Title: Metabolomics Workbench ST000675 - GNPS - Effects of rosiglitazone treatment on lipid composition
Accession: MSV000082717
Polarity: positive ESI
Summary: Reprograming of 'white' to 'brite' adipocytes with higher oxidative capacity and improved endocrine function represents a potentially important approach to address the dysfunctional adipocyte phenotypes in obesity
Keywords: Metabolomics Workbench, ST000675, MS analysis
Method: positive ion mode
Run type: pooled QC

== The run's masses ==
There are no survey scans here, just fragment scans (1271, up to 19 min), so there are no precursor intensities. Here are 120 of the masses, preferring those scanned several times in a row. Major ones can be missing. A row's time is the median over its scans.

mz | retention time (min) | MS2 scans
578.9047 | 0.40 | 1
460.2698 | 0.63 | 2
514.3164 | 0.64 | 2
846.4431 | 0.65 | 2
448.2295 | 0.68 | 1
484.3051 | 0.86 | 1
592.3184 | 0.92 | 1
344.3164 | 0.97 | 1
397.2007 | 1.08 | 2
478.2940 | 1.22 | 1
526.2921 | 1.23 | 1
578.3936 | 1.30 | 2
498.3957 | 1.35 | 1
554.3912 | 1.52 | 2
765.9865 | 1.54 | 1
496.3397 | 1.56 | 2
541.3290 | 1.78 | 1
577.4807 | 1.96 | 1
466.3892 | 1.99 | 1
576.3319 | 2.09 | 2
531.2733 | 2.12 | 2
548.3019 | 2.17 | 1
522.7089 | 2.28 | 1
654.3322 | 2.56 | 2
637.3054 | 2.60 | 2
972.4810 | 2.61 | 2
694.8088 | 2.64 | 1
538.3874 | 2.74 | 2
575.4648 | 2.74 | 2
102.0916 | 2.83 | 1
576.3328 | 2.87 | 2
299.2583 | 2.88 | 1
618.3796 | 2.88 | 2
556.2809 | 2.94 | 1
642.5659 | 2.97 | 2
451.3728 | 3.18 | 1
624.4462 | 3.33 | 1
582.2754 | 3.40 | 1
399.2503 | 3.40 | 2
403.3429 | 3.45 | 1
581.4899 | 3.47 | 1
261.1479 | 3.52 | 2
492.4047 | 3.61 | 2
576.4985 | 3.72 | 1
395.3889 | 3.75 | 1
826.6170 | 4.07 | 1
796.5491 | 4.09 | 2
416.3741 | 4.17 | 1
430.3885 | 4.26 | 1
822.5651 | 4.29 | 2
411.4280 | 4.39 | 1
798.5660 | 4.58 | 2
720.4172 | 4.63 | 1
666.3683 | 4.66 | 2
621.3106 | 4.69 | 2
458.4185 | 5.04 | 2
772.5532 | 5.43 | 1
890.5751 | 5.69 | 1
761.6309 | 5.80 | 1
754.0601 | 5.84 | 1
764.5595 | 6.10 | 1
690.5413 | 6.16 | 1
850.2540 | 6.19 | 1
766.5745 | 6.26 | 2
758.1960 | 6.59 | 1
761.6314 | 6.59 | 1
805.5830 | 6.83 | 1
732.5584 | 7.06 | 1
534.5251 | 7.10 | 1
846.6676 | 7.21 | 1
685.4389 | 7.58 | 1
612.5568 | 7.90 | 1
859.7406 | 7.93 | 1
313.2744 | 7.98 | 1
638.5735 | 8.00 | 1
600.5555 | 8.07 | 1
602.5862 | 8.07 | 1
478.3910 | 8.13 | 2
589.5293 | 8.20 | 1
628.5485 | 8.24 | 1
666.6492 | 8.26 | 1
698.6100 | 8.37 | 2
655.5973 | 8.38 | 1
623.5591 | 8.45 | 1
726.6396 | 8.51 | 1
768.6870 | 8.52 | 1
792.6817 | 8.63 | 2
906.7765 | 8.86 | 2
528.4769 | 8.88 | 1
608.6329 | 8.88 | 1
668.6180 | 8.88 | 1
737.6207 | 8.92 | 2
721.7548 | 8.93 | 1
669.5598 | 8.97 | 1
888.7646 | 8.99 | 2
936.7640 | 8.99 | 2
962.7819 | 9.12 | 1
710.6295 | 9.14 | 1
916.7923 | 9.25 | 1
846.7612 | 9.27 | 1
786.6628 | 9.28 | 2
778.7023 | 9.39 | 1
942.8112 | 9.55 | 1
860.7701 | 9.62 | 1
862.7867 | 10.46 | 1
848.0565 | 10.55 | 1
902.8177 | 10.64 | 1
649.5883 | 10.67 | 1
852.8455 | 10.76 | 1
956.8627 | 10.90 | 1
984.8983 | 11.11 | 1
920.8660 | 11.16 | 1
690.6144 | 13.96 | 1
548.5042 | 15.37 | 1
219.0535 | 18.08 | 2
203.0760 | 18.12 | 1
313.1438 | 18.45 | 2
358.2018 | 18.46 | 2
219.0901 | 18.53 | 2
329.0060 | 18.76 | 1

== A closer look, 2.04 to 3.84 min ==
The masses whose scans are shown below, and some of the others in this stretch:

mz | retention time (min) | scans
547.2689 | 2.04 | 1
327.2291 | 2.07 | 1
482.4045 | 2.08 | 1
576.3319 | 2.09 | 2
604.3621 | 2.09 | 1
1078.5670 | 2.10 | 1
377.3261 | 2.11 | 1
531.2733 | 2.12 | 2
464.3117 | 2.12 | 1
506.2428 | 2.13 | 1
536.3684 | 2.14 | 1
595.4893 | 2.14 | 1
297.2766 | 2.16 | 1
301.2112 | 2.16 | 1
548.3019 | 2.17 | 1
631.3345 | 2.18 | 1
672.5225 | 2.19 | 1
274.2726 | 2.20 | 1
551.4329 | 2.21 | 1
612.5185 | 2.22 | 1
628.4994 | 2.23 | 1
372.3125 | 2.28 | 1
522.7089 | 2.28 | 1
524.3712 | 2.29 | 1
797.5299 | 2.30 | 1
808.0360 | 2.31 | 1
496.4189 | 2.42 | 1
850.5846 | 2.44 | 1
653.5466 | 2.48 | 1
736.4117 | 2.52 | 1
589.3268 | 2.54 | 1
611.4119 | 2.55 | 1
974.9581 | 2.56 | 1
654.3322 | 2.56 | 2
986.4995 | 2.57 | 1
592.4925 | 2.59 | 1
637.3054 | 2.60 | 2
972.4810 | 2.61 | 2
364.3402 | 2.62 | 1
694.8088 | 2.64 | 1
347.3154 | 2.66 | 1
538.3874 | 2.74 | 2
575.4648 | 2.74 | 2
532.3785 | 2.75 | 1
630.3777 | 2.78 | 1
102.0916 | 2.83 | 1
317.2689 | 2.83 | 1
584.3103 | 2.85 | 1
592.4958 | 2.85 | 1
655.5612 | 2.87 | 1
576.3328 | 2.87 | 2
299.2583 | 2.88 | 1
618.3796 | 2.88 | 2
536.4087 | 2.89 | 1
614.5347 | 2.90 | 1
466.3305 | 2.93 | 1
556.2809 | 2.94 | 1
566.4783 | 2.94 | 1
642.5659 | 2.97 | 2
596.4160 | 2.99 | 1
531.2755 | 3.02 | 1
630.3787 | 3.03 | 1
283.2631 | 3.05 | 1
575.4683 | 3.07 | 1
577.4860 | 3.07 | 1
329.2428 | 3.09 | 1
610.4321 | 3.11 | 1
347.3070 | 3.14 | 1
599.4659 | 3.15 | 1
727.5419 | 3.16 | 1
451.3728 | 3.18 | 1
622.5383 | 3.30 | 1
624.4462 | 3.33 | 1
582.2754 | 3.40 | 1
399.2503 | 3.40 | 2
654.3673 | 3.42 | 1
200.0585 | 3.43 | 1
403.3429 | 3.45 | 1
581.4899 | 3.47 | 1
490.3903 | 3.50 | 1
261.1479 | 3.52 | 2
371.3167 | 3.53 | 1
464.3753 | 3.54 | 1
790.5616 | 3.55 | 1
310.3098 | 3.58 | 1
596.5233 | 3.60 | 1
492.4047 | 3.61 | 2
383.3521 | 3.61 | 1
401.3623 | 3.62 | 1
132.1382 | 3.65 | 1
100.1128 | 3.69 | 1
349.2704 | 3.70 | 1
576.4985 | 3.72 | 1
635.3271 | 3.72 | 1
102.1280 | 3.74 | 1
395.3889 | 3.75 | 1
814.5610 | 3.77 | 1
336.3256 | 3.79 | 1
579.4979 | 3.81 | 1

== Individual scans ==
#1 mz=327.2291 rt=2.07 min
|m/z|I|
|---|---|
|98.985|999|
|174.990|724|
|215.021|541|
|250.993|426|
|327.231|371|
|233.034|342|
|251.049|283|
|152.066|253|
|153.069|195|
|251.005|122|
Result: Ion formula probably C20H32NaO2+. Another ion of the same compound would help confirm this.

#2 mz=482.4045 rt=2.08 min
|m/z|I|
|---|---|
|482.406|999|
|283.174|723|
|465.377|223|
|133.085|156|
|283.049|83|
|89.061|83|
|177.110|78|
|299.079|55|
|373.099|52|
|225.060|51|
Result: C25H56NO7+; most likely C25H52O7 as [M+NH4]+. No structure assigned. This scan alone may not settle the call. Confidence 0.87.
Peaks:
283.174 = C12H27O7+ (C13H29N lost)
465.377 = C25H53O7+ (NH3 lost)
482.406 = C25H56NO7+ precursor
Candidates for C25H52O7 [M+NH4]+, with the chance of each:
0.23 CCCCCCCCCCCCCOCCOCCOCCOCCOCCOCCO
0.04 CCCCCCCCCCCC(C)OCCOCCOCCOCCOCCOCCO (in silico)
0.73 none of these

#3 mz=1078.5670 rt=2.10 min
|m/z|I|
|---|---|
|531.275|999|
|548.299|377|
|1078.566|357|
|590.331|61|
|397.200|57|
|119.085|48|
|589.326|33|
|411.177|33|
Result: Ion formula probably C66H80NO12+. Another ion of the same compound would help confirm this. Much of the strong signal is not assigned to this ion.

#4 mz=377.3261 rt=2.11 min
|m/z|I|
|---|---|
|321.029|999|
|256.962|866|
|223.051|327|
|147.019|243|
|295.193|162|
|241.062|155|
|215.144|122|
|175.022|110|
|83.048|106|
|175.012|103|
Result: Ion formula probably C21H45O5+. This scan alone may not settle the call.

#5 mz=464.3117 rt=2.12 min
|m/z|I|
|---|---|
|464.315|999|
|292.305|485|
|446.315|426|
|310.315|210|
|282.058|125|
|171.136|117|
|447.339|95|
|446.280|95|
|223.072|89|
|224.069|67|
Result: Ion formula probably C23H47NO6P+.

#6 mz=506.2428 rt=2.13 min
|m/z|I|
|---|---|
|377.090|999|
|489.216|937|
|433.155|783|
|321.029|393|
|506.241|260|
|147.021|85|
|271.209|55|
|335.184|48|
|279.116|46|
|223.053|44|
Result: C23H42NO7P2+; most likely C23H38O7P2 as [M+NH4]+. No structure assigned. Confidence 0.81.
Peaks:
147.021 = C5H8O3P+
279.116 = C15H20O3P+
321.029 = C11H15O7P2+ (C12H27N lost)
377.090 = C15H23O7P2+ (C8H19N lost)
433.155 = C19H31O7P2+ (C4H11N lost)
489.216 = C23H39O7P2+ (NH3 lost)
506.241 = C23H42NO7P2+ precursor
Candidates for C23H38O7P2 [M+NH4]+, with the chance of each:
0.18 CC(C)(C)c1cc(C(C)(C)C)c(OP2OCC3(CO2)COP(=O)(O)OC3)c(C(C)(C)C)c1 (in silico)
0.82 none of these

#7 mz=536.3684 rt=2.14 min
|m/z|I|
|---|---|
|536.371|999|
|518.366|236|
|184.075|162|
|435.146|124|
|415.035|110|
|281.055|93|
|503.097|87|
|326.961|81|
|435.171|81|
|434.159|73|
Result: Level 3: LPC 19:1 | C27H54NO7P | [M+H]+.

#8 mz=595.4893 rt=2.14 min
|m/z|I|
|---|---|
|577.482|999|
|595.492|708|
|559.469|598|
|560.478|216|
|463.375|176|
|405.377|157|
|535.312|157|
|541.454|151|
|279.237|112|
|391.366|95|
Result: C36H67O6+; most likely C36H66O6 as [M+H]+. No structure assigned. Confidence 0.84.
Peaks:
463.375 = C29H51O4+ (C7H16O2 lost)
559.469 = C36H63O4+ (2 H2O lost)
577.482 = C36H65O5+ (H2O lost)
595.492 = C36H67O6+ precursor

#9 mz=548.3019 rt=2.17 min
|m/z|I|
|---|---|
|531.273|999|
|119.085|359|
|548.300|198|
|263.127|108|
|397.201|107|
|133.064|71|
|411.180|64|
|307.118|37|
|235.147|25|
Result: C33H42NO6+; most likely C33H38O6 as [M+NH4]+. No structure assigned. Confidence 0.90.
Peaks:
119.085 = C9H11+
133.064 = C9H9O+
263.127 = C15H19O4+
397.201 = C24H29O5+ (C9H13NO lost)
411.180 = C24H27O6+ (C9H15N lost)
531.273 = C33H39O6+ (NH3 lost)
548.300 = C33H42NO6+ precursor

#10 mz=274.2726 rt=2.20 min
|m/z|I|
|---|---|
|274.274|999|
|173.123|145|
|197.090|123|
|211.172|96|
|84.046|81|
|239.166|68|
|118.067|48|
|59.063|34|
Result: Ion formula probably C16H36NO2+. This scan alone may not settle the call.

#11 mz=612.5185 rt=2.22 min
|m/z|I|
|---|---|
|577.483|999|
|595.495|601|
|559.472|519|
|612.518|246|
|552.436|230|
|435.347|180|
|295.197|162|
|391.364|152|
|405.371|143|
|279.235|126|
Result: Elutes with scan 8, and together they fit one molecule, C36H66O6, as [M+H]+ there and [M+NH4]+ here. The ion is then C36H70NO6+.
Peaks:
405.371 = C27H49O2+
559.472 = C36H63O4+ (2 H2O + NH3 lost)
577.483 = C36H65O5+ (H2O + NH3 lost)
595.495 = C36H67O6+ (NH3 lost)
612.518 = C36H70NO6+ precursor

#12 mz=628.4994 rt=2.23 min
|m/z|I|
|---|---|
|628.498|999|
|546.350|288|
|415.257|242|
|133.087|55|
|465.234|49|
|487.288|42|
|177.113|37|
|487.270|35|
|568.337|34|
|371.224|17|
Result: Ion formula probably C32H70NO10+. This scan alone may not settle the call.

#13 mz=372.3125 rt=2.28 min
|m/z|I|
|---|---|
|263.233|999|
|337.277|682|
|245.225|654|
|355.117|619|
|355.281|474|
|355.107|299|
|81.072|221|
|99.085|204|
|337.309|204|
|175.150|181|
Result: Ion formula probably C21H42NO4+. This scan alone may not settle the call. Much of the strong signal is not assigned to this ion.

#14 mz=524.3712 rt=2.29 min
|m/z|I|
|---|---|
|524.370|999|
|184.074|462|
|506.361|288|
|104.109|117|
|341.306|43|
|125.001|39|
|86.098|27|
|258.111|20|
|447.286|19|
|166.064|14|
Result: LPC 18:0, C26H54NO7P, [M+H]+ (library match). Branching and the place of the chain on the backbone are not determined. (lysophosphatidylcholine).
Peaks:
125.001 = C2H6O4P+
166.064 = C5H13NO3P+
184.074 = C5H15NO4P+
341.306 = C21H41O3+ (C5H14NO4P lost)
447.286 = C23H44O6P+
506.361 = C26H53NO6P+ (H2O lost)
524.370 = C26H55NO7P+ precursor

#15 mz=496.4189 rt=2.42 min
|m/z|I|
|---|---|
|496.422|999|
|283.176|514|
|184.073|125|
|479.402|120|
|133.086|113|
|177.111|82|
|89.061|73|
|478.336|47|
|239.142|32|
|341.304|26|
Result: C26H58NO7+; most likely C26H54O7 as [M+NH4]+. No structure assigned. Confidence 0.97.
Peaks:
283.176 = C12H27O7+
496.422 = C26H58NO7+ precursor
Candidates for C26H54O7 [M+NH4]+, with the chance of each:
0.48 3,6,9,12,15,18-Hexaoxadotriacontan-1-ol, CCCCCCCCCCCCCCOCCOCCOCCOCCOCCOCCO
0.05 CCCCCCCCCCCCC(C)OCCOCCOCCOCCOCCOCCO (in silico)
0.47 none of these

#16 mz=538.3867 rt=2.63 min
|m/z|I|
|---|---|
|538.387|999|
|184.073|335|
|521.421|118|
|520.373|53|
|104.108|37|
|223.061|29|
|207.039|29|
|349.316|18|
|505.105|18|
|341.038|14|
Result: [M+H]+ of LPC 19:0, C27H56NO7P (rule-based lipid annotation).
Peaks:
104.108 = C5H14NO+
184.073 = C5H15NO4P+
538.387 = C27H57NO7P+ precursor

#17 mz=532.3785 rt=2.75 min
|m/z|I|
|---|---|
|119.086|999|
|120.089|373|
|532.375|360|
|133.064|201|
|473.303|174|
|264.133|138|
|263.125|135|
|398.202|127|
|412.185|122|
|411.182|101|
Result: Mass differences fit C3H9N to 473.303. Low-mass fragments fit 119.086 C9H11+. Formula: undetermined. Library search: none.

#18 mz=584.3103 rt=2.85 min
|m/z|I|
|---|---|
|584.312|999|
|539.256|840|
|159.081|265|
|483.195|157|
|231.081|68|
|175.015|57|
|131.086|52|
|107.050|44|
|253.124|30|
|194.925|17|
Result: Mass differences fit C2H7N to 539.256. Low-mass fragments fit 131.086 C10H11+. Formula: undetermined. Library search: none.

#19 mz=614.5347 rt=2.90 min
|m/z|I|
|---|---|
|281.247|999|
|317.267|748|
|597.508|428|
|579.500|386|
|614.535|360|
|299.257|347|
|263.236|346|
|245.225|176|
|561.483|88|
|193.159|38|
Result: C36H72NO6+; most likely C36H68O6 as [M+NH4]+. No structure assigned. Confidence 0.91.
Peaks:
245.225 = C18H29+
263.236 = C18H31O+
281.247 = C18H33O2+
299.257 = C18H35O3+
317.267 = C18H37O4+
579.500 = C36H67O5+ (H2O + NH3 lost)
597.508 = C36H69O6+ (NH3 lost)
614.535 = C36H72NO6+ precursor

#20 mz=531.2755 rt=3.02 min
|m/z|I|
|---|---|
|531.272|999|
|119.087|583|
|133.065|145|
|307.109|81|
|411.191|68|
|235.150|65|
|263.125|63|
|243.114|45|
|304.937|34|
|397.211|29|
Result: Ion formula probably C33H39O6+. Another ion of the same compound would help confirm this. Confidence 0.73.
Peaks:
119.087 = C9H11+
133.065 = C9H9O+
235.150 = C18H19+
531.272 = C33H39O6+ precursor

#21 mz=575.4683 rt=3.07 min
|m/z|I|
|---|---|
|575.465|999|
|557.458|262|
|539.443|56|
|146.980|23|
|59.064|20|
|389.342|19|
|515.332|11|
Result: Ion formula probably C36H63O5+. Confidence 0.72.
Peaks:
389.342 = C26H45O2+ (C10H18O3 lost)
539.443 = C36H59O3+ (2 H2O lost)
557.458 = C36H61O4+ (H2O lost)
575.465 = C36H63O5+ precursor

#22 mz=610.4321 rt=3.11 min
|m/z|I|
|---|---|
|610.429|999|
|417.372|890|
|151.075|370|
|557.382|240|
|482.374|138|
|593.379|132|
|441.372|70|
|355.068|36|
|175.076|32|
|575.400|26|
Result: C34H60NO8+; most likely C34H56O8 as [M+NH4]+. No structure assigned. Confidence 0.98. Class: Prenol lipids.
Peaks:
151.075 = C9H11O2+
417.372 = C28H49O2+ (C6H11NO6 lost)
441.372 = C30H49O2+ (C4H11NO6 lost)
482.374 = C24H52NO8+ (C10H8 lost)
557.382 = C34H53O6+ (2 H2O + NH3 lost)
610.429 = C34H60NO8+ precursor
Candidates for C34H56O8 [M+NH4]+, with the chance of each:
0.19 Cc1c(OC2OC(C(=O)O)C(O)C(O)C2O)cc2c(c1C)OC(C)(CCCC(C)CCCC(C)CCCC(C)C)CC2 (in silico)
0.81 none of these

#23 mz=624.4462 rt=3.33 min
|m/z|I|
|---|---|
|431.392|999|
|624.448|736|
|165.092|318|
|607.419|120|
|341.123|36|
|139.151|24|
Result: C35H62NO8+; most likely C35H58O8 as [M+NH4]+. No structure assigned. Confidence 1.00. Class: Prenol lipids.
Peaks:
165.092 = C10H13O2+
431.392 = C29H51O2+ (C6H11NO6 lost)
607.419 = C35H59O8+ (NH3 lost)
624.448 = C35H62NO8+ precursor
Candidates for C35H58O8 [M+NH4]+, with the chance of each:
0.23 Cc1c(C)c2c(c(C)c1OC1OC(C(=O)O)C(O)C(O)C1O)CCC(C)(CCCC(C)CCCC(C)CCCC(C)C)O2 (in silico)
0.77 none of these

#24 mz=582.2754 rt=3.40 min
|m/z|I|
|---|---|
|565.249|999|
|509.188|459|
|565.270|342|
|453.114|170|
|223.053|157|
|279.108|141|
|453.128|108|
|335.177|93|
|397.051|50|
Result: Ion formula probably C29H46NO7P2+. Confidence 0.59.
Peaks:
223.053 = C11H12O3P+
509.188 = C25H35O7P2+ (C4H11N lost)
565.249 = C29H43O7P2+ (NH3 lost)

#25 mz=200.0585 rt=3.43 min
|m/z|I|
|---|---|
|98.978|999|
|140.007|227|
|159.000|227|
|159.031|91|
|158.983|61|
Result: Probably not a sample metabolite as such: calcium adduct ion, CaC7H14NO3+. Confidence 0.58.

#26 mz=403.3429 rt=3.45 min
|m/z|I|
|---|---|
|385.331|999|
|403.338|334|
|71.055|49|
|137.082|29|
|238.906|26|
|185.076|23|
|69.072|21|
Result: Tentatively [3-hydroxy-2,2-bis(hydroxymethyl)propyl] octadecanoate, CCCCCCCCCCCCCCCCCC(=O)OCC(CO)(CO)CO or a related isomer (C23H46O5, [M+H]+). Confidence 0.51.
Peaks:
385.331 = C23H45O4+ (H2O lost)
403.338 = C23H47O5+ precursor
Candidates for C23H46O5 [M+H]+, with the chance of each:
0.22 [3-hydroxy-2,2-bis(hydroxymethyl)propyl] octadecanoate, CCCCCCCCCCCCCCCCCC(=O)OCC(CO)(CO)CO
0.06 CC(CCC(C(=O)OCC(CO)(CO)CO)C(C)CC(C)(C)C)CC(C)(C)C
0.72 none of these

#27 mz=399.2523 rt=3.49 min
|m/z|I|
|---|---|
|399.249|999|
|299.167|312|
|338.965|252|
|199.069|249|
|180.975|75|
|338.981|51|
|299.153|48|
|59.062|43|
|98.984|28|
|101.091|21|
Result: Ion formula probably C18H40O7P+. This scan alone may not settle the call.

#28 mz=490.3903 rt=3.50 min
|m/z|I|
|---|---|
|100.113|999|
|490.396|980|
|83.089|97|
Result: Ion formula C30H52NO4+; adduct and structure open. Confidence 0.99. Class: Steroids and steroid derivatives.
Peaks:
100.113 = C6H14N+
490.396 = C30H52NO4+ precursor

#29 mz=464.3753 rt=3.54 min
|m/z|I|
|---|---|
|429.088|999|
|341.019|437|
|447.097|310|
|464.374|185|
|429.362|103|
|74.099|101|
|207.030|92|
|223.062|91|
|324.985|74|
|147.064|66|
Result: Reads as siloxane background ion. Confidence 0.95.

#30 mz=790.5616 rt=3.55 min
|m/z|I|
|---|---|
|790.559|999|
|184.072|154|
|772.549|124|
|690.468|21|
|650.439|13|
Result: Ion formula probably C42H81NO10P+. Confidence 0.90. Class: Glycerophospholipids.
Peaks:
184.072 = C5H15NO4P+
650.439 = C33H65NO9P+ (C9H16O lost)
690.468 = C36H69NO9P+ (C6H12O lost)
772.549 = C42H79NO9P+ (H2O lost)
790.559 = C42H81NO10P+ precursor

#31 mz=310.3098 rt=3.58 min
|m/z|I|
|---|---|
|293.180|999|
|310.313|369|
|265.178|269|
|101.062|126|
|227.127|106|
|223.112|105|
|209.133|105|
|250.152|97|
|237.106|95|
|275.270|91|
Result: Ion formula probably C20H40NO+. This scan alone may not settle the call. Much of the strong signal is not assigned to this ion.

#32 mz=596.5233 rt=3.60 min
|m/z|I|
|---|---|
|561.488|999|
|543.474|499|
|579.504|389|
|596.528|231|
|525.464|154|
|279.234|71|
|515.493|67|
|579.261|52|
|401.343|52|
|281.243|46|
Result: Ion formula probably C36H70NO5+. Another ion of the same compound would help confirm this. Confidence 0.72.
Peaks:
279.234 = C18H31O2+
525.464 = C36H61O2+
561.488 = C36H65O4+ (H2O + NH3 lost)
596.528 = C36H70NO5+ precursor

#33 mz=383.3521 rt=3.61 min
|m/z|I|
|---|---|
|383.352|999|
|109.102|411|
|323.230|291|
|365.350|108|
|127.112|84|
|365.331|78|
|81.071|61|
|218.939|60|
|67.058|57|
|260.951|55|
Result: Ion formula probably C24H47O3+.

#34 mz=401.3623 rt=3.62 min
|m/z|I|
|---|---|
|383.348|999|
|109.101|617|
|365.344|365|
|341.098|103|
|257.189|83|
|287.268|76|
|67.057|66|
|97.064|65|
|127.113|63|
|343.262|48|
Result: Ion formula probably C24H49O4+. Another ion of the same compound would help confirm this.

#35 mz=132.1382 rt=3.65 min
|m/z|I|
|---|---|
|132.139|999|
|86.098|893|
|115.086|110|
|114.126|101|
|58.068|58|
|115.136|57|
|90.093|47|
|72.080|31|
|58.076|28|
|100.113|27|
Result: Ion formula probably C7H18NO+. This spectrum alone may not be enough to confirm it.

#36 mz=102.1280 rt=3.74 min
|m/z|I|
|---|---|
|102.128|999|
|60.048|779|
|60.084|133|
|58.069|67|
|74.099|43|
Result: Ion formula probably C6H16N+.

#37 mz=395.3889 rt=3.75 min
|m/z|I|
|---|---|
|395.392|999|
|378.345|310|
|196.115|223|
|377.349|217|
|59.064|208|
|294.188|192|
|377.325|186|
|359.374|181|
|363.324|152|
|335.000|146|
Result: Ion formula probably C26H51O2+. Another ion of the same compound would help confirm this.

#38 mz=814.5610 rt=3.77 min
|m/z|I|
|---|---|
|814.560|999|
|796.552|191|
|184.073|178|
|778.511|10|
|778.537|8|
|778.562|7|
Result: Ion formula probably C44H81NO10P+. Confidence 0.83. Class: Glycerophospholipids.
Peaks:
184.073 = C5H15NO4P+
778.537 = C44H77NO8P+ (2 H2O lost)
796.552 = C44H79NO9P+ (H2O lost)
814.560 = C44H81NO10P+ precursor

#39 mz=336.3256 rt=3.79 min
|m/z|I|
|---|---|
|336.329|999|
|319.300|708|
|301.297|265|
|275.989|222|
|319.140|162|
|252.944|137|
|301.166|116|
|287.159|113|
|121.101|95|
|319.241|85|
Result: Ion formula probably C22H42NO+.

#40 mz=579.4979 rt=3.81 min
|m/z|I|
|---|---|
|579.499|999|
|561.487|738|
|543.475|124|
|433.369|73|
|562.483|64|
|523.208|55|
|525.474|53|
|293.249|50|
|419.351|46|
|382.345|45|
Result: C36H67O5+; most likely C36H66O5 as [M+H]+. No structure assigned. Confidence 0.73.
Peaks:
293.249 = C19H33O2+
419.351 = C27H47O3+ (C9H20O2 lost)
433.369 = C28H49O3+ (C8H18O2 lost)
543.475 = C36H63O3+ (2 H2O lost)
561.487 = C36H65O4+ (H2O lost)
579.499 = C36H67O5+ precursor

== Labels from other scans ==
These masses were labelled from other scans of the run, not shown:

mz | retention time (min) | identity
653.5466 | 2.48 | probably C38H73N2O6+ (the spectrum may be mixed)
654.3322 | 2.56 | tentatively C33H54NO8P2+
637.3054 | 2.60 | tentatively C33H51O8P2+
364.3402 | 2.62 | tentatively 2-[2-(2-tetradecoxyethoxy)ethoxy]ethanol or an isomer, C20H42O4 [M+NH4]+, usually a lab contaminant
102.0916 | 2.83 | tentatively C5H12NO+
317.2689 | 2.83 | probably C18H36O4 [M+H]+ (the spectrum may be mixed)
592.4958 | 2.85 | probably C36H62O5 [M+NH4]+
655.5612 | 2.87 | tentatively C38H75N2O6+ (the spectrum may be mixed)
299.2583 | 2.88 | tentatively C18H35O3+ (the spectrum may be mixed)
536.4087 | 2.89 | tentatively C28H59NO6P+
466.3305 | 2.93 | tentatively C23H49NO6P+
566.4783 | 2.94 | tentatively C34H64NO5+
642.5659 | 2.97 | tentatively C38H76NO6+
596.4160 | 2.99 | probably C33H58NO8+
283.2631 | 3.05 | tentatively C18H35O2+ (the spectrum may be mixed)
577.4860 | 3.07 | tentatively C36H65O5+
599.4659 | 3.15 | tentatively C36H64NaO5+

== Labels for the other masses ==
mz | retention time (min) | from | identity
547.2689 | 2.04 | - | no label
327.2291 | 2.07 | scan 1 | tentatively C20H32NaO2+
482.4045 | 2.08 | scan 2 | probably C25H52O7 [M+NH4]+
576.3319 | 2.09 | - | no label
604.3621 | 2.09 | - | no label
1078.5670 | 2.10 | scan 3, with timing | probably [2M+NH4]+ of the molecule that gives 548.3019 (C33H38O6)
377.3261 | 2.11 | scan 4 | tentatively C21H45O5+
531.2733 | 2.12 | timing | probably [M+H]+ of the molecule that gives 548.3019 (C33H38O6)
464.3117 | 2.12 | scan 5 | tentatively C23H47NO6P+
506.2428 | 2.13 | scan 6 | probably C23H38O7P2 [M+NH4]+
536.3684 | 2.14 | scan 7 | LPC 19:1, C27H54NO7P [M+H]+
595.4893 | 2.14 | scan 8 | probably C36H66O6 [M+H]+
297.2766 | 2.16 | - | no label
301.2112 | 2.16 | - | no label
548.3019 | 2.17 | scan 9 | probably C33H38O6 [M+NH4]+
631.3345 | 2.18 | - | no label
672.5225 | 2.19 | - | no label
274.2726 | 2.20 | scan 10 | tentatively C16H36NO2+
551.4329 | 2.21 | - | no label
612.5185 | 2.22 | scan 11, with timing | probably [M+NH4]+ of the molecule that gives 595.4893 (C36H66O6)
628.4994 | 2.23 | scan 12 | tentatively C32H70NO10+
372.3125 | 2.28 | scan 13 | tentatively C21H42NO4+ (the spectrum may be mixed)
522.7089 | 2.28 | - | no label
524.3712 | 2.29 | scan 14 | putatively LPC 18:0, C26H54NO7P [M+H]+
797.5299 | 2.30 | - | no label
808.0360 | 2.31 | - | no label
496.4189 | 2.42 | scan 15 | probably C26H54O7 [M+NH4]+
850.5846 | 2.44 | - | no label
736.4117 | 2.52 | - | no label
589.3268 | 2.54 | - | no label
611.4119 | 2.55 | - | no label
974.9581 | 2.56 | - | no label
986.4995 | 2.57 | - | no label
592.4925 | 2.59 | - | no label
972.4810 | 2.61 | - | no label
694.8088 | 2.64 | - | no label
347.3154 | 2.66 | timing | probably [M+H]+ of the molecule that gives 364.3402 (tentatively 2-[2-(2-tetradecoxyethoxy)ethoxy]ethanol or an isomer), usually a lab contaminant
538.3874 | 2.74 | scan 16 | LPC 19:0, C27H56NO7P [M+H]+
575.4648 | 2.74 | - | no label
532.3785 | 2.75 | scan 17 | no label
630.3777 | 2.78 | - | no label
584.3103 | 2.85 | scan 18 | no label
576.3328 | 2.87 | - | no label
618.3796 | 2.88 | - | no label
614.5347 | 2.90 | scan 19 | probably C36H68O6 [M+NH4]+
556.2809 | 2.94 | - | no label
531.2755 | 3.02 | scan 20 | tentatively C33H39O6+
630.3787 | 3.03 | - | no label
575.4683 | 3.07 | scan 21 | tentatively C36H63O5+
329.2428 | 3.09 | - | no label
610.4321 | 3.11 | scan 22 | probably C34H56O8 [M+NH4]+
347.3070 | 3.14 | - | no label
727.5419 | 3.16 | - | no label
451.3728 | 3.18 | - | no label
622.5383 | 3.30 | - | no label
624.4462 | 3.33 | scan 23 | probably C35H58O8 [M+NH4]+
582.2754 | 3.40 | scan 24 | tentatively C29H46NO7P2+
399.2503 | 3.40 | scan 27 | tentatively C18H40O7P+
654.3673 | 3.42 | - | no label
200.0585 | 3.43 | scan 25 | probably a calcium adduct ion
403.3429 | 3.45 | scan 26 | tentatively [3-hydroxy-2,2-bis(hydroxymethyl)propyl] octadecanoate or an isomer, C23H46O5 [M+H]+, usually a lab contaminant
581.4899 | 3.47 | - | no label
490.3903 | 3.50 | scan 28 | C30H52NO4+
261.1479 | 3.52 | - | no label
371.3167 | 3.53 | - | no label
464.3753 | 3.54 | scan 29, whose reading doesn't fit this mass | no label
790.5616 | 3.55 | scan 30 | tentatively C42H81NO10P+
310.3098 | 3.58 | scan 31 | tentatively C20H40NO+ (the spectrum may be mixed)
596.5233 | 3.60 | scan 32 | tentatively C36H70NO5+
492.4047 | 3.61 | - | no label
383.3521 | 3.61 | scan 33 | tentatively C24H47O3+
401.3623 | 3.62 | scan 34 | tentatively C24H49O4+
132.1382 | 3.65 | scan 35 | tentatively C7H18NO+
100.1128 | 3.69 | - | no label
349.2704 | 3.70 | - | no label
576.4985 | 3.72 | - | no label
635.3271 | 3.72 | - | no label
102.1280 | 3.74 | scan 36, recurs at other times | tentatively C6H16N+ (perhaps background, or a peak's tail)
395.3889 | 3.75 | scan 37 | tentatively C26H51O2+
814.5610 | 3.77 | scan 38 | tentatively C44H81NO10P+
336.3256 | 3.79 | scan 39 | tentatively C22H42NO+
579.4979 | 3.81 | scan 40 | probably C36H66O5 [M+H]+

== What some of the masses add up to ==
- At 2.14 min, 2 masses probably come from one molecule, C36H66O6: 595.4893 [M+H]+ and 612.5185 [M+NH4]+.
- At 2.17 min, 3 masses probably come from one molecule, C33H38O6: 548.3019 [M+NH4]+, 531.2733 [M+H]+ and 1078.5670 [2M+NH4]+.
- At 2.62 min, 2 masses probably come from one molecule, tentatively 2-[2-(2-tetradecoxyethoxy)ethoxy]ethanol or an isomer (C20H42O4), usually a lab contaminant: 364.3402 [M+NH4]+ and 347.3154 [M+H]+.